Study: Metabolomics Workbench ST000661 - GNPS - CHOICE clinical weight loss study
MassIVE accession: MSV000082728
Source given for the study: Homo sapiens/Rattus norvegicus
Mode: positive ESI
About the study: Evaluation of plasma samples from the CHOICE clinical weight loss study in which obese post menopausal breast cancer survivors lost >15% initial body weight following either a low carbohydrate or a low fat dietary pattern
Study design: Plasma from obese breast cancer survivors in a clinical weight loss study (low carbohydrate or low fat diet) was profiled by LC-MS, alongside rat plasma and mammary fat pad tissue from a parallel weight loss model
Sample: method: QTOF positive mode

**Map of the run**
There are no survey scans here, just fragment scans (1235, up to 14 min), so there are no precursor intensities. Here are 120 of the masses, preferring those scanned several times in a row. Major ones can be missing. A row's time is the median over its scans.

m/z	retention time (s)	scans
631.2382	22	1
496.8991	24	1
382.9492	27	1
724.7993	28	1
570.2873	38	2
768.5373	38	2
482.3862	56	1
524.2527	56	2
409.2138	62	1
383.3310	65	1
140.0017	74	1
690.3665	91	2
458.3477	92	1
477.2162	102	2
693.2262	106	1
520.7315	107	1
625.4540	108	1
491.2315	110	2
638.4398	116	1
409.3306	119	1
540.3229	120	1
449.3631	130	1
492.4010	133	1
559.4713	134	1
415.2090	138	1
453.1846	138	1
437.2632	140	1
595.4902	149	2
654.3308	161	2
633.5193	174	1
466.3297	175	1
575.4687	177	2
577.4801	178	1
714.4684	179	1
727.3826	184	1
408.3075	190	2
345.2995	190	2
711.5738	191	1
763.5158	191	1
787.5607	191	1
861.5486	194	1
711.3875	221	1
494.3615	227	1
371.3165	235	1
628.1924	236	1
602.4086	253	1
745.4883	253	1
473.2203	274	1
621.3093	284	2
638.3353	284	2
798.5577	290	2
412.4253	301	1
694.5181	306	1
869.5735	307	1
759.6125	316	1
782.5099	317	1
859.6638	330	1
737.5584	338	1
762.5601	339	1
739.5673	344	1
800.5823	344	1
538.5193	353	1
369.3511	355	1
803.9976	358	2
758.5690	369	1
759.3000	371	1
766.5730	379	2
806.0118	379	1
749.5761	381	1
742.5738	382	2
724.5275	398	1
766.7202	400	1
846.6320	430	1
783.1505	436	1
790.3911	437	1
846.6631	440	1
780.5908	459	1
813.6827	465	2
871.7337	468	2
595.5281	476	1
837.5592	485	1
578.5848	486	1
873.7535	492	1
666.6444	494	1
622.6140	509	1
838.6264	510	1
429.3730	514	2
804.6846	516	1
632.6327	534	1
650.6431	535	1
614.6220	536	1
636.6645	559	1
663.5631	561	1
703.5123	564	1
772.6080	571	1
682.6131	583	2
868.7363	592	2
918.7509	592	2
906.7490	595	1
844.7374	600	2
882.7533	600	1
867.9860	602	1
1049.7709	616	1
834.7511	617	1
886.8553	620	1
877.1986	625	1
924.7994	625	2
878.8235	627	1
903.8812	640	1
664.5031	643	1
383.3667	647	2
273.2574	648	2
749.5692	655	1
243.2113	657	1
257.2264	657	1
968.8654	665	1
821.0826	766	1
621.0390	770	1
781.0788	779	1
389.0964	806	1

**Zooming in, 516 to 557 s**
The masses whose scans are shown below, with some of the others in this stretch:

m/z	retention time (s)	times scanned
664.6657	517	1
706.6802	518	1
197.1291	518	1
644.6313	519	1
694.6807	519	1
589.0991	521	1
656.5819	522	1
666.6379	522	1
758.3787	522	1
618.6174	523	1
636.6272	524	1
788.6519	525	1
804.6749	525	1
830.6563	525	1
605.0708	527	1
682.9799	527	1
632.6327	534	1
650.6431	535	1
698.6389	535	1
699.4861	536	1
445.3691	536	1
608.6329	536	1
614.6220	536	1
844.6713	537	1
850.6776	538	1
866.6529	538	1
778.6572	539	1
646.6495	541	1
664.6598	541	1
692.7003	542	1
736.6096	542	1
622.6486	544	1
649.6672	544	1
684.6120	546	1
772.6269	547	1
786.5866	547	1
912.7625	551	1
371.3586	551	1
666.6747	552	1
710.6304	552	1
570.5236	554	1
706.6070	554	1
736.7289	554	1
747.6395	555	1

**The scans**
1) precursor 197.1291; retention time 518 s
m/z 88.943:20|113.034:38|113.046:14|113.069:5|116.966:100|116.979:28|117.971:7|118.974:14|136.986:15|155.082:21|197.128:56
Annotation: Losses from the precursor: C3H6 to 155.082. Fragments with one fitting formula: 113.034 C4H5N2O2+.

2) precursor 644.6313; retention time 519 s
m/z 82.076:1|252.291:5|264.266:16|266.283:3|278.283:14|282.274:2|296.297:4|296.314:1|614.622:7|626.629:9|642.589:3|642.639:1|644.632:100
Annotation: The ion is C43H82NO2+. This scan alone may not settle the call.

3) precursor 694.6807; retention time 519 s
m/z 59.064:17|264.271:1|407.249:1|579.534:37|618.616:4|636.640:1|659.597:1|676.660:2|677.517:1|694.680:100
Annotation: Likely inorganic or metal-containing ion.

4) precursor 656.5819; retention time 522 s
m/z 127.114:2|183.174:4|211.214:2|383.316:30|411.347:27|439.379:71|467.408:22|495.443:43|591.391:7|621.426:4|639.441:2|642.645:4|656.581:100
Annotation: triacylglycerol; TG 36:0; C39H74O6; [M+NH4]+.
Peak formulas, by exact mass:
- 383.316 C23H43O4+
- 411.347 C25H47O4+
- 439.379 C27H51O4+
- 495.443 C31H59O4+
- 656.581 C39H78NO6+ precursor

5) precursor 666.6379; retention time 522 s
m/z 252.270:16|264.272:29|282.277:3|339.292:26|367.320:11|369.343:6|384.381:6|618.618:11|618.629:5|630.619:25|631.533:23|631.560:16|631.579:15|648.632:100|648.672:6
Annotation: [M+H]+ of Cer 42:1;O3, C42H83NO4.
Peak formulas, by exact mass:
- 252.270 C17H34N+
- 339.292 C21H39O3+
- 367.320 C23H43O3+
- 618.618 C41H80NO2+
- 630.619 C42H80NO2+
- 648.632 C42H82NO3+

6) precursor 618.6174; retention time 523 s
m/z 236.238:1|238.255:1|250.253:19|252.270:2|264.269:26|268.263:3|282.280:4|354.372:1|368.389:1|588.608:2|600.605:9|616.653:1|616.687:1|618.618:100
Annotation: The ion is C41H80NO2+. Class: Sphingolipids.
Peak formulas, by exact mass:
- 236.238 C16H30N+
- 238.255 C16H32N+
- 250.253 C17H32N+
- 252.270 C17H34N+
- 264.269 C18H34N+
- 268.263 C17H34NO+
- 282.280 C18H36NO+
- 588.608 C40H78NO+
- 618.618 C41H80NO2+ precursor

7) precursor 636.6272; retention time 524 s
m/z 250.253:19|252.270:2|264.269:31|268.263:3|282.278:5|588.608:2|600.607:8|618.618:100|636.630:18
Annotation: Lipid: Cer 41:1;O2 (C41H81NO3, [M+H]+). Only the total of carbons and double bonds is known.
Peak formulas, by exact mass:
- 250.253 C17H32N+
- 264.269 C18H34N+
- 282.278 C18H36NO+
- 600.607 C41H78NO+
- 618.618 C41H80NO2+
- 636.630 C41H82NO3+ precursor

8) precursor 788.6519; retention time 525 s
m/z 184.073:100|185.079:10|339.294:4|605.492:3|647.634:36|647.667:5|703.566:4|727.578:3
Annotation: The ion is C45H91NO7P+. Class: Glycerophospholipids.
Peak formulas, by exact mass:
- 184.073 C5H15NO4P+
- 647.634 C43H83O3+

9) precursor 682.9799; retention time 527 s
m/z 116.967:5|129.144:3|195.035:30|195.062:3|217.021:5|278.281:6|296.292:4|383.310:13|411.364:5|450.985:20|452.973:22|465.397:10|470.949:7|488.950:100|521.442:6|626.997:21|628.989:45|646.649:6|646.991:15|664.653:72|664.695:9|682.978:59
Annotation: Likely inorganic or metal-containing ion. This scan alone may not settle the call.

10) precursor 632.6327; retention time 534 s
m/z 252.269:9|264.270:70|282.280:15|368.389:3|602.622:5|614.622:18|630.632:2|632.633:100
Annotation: The ion is C42H82NO2+. Class: Sphingolipids.
Peak formulas, by exact mass:
- 252.269 C17H34N+
- 264.270 C18H34N+
- 282.280 C18H36NO+
- 368.389 C24H50NO+
- 602.622 C41H80NO+
- 614.622 C42H80NO+
- 632.633 C42H82NO2+ precursor

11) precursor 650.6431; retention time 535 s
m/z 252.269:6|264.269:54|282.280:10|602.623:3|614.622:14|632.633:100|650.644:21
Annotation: The fragments point to ceramide: Cer 18:1;O2/24:0, C42H83NO3, [M+H]+.
Peak formulas, by exact mass:
- 252.269 C17H34N+
- 264.269 C18H34N+
- 282.280 C18H36NO+
- 614.622 C42H80NO+
- 632.633 C42H82NO2+
- 650.644 C42H84NO3+ precursor

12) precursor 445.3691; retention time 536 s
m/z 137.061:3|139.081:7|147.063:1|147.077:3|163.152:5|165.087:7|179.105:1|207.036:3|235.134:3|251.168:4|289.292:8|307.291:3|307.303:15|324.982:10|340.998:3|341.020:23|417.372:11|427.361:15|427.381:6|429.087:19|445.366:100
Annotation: Likely siloxane background ion.

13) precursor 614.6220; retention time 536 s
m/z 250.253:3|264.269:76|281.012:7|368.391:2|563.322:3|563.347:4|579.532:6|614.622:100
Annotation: Appears at about the same time as scan 11, and together they fit one molecule, C42H83NO3, as [M+H]+ there and [M+H-2H2O]+ here. So this ion is probably C42H80NO+.
Peak formulas, by exact mass:
- 250.253 C17H32N+
- 264.269 C18H34N+
- 614.622 C42H80NO+ precursor

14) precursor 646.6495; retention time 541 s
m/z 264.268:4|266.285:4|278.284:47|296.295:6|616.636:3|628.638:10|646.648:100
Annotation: The ion is C43H84NO2+. Class: Sphingolipids.
Peak formulas, by exact mass:
- 264.268 C18H34N+
- 266.285 C18H36N+
- 278.284 C19H36N+
- 296.295 C19H38NO+
- 628.638 C43H82NO+
- 646.648 C43H84NO2+ precursor

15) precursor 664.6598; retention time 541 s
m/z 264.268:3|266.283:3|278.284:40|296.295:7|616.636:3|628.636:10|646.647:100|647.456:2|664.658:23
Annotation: C43H86NO3+; most likely C43H85NO3 as [M+H]+. No structure assigned. Class: Sphingolipids.
Peak formulas, by exact mass:
- 278.284 C19H36N+
- 296.295 C19H38NO+
- 646.647 C43H84NO2+
- 664.658 C43H86NO3+ precursor

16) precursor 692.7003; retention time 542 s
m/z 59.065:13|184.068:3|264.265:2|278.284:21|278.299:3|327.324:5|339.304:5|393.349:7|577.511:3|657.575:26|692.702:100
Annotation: Likely inorganic or metal-containing ion. This scan alone may not settle the call.

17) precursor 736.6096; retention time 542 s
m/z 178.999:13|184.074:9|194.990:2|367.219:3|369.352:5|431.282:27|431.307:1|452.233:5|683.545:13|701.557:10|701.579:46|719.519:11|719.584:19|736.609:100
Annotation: Losses from the precursor: NH3 to 719.584, H2O + NH3 to 701.579.

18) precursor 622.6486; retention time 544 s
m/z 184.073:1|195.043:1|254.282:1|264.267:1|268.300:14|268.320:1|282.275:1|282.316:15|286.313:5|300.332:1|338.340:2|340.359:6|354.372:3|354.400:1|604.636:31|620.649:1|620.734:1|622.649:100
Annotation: The ion is C41H84NO2+. This scan alone may not settle the call.

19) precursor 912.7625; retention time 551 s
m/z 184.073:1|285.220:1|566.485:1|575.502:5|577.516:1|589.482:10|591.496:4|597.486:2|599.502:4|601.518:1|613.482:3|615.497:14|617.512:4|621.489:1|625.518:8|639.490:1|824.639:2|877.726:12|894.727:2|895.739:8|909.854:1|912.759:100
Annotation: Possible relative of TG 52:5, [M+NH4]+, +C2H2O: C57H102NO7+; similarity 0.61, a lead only. Losses from the precursor: NH3 to 895.739, H2O + NH3 to 877.726.

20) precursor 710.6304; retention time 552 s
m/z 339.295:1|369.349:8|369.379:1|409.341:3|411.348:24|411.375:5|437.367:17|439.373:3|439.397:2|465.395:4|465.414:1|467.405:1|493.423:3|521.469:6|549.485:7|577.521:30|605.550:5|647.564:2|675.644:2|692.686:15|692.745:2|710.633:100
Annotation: Level 3: TG 40:1 | C43H80O6 | [M+NH4]+. Sum composition; the individual chains are not resolved.
Peak formulas, by exact mass:
- 411.348 C25H47O4+
- 465.395 C29H53O4+
- 493.423 C31H57O4+
- 577.521 C37H69O4+
- 605.550 C39H73O4+
- 647.564 C41H75O5+
- 710.633 C43H84NO6+ precursor

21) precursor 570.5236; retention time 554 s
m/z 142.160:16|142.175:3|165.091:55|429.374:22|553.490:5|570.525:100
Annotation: The ion is C38H68NO2+.
Peak formulas, by exact mass:
- 142.160 C9H20N+
- 165.091 C10H13O2+
- 429.374 C29H49O2+
- 570.525 C38H68NO2+ precursor

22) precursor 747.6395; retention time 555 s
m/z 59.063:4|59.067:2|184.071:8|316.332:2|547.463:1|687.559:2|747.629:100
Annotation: Ion formula probably C42H88N2O6P+. This scan alone may not settle the call.

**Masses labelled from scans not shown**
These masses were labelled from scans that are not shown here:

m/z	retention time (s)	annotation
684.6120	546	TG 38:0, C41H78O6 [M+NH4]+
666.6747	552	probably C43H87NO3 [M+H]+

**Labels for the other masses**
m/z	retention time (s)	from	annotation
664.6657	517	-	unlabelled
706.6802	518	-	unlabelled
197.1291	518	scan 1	unlabelled
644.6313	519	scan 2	probably C43H82NO2+
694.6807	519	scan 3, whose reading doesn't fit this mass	unlabelled
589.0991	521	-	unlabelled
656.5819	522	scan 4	TG 36:0, C39H74O6 [M+NH4]+
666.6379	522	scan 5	Cer 42:1;O3, C42H83NO4 [M+H]+
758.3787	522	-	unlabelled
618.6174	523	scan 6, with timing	probably [M+H-H2O]+ of the molecule that gives 636.6272 (Cer 41:1;O2)
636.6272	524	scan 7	Cer 41:1;O2, C41H81NO3 [M+H]+
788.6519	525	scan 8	C45H91NO7P+
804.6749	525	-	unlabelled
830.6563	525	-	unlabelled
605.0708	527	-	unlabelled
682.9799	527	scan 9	probably an inorganic or metal-containing ion
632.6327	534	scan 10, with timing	probably [M+H-H2O]+ of the molecule that gives 650.6431 (Cer 18:1;O2/24:0)
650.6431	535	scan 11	Cer 18:1;O2/24:0, C42H83NO3 [M+H]+
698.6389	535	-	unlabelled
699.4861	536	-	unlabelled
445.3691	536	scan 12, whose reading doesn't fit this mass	unlabelled
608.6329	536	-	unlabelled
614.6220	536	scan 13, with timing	probably [M+H-2H2O]+ of the molecule that gives 650.6431 (Cer 18:1;O2/24:0)
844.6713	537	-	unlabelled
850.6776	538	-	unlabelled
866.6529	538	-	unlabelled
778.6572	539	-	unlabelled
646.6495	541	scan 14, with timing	probably [M+H-H2O]+ of the molecule that gives 664.6598 (C43H85NO3)
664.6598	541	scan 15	probably C43H85NO3 [M+H]+
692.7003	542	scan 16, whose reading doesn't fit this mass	unlabelled
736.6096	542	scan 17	unlabelled
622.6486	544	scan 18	probably C41H84NO2+
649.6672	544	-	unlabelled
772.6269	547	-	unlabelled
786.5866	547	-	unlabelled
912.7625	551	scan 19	unlabelled
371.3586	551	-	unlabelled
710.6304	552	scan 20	TG 40:1, C43H80O6 [M+NH4]+
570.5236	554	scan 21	C38H68NO2+
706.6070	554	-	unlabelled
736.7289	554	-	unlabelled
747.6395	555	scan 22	tentatively C42H88N2O6P+

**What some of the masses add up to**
- At 524 s, 2 masses probably come from one molecule, Cer 41:1;O2 (C41H81NO3): 636.6272 [M+H]+ and 618.6174 [M+H-H2O]+.
- At 535 s, 3 masses probably come from one molecule, Cer 18:1;O2/24:0 (C42H83NO3): 650.6431 [M+H]+, 632.6327 [M+H-H2O]+ and 614.6220 [M+H-2H2O]+.
- At 541 s, 2 masses probably come from one molecule, C43H85NO3: 664.6598 [M+H]+ and 646.6495 [M+H-H2O]+.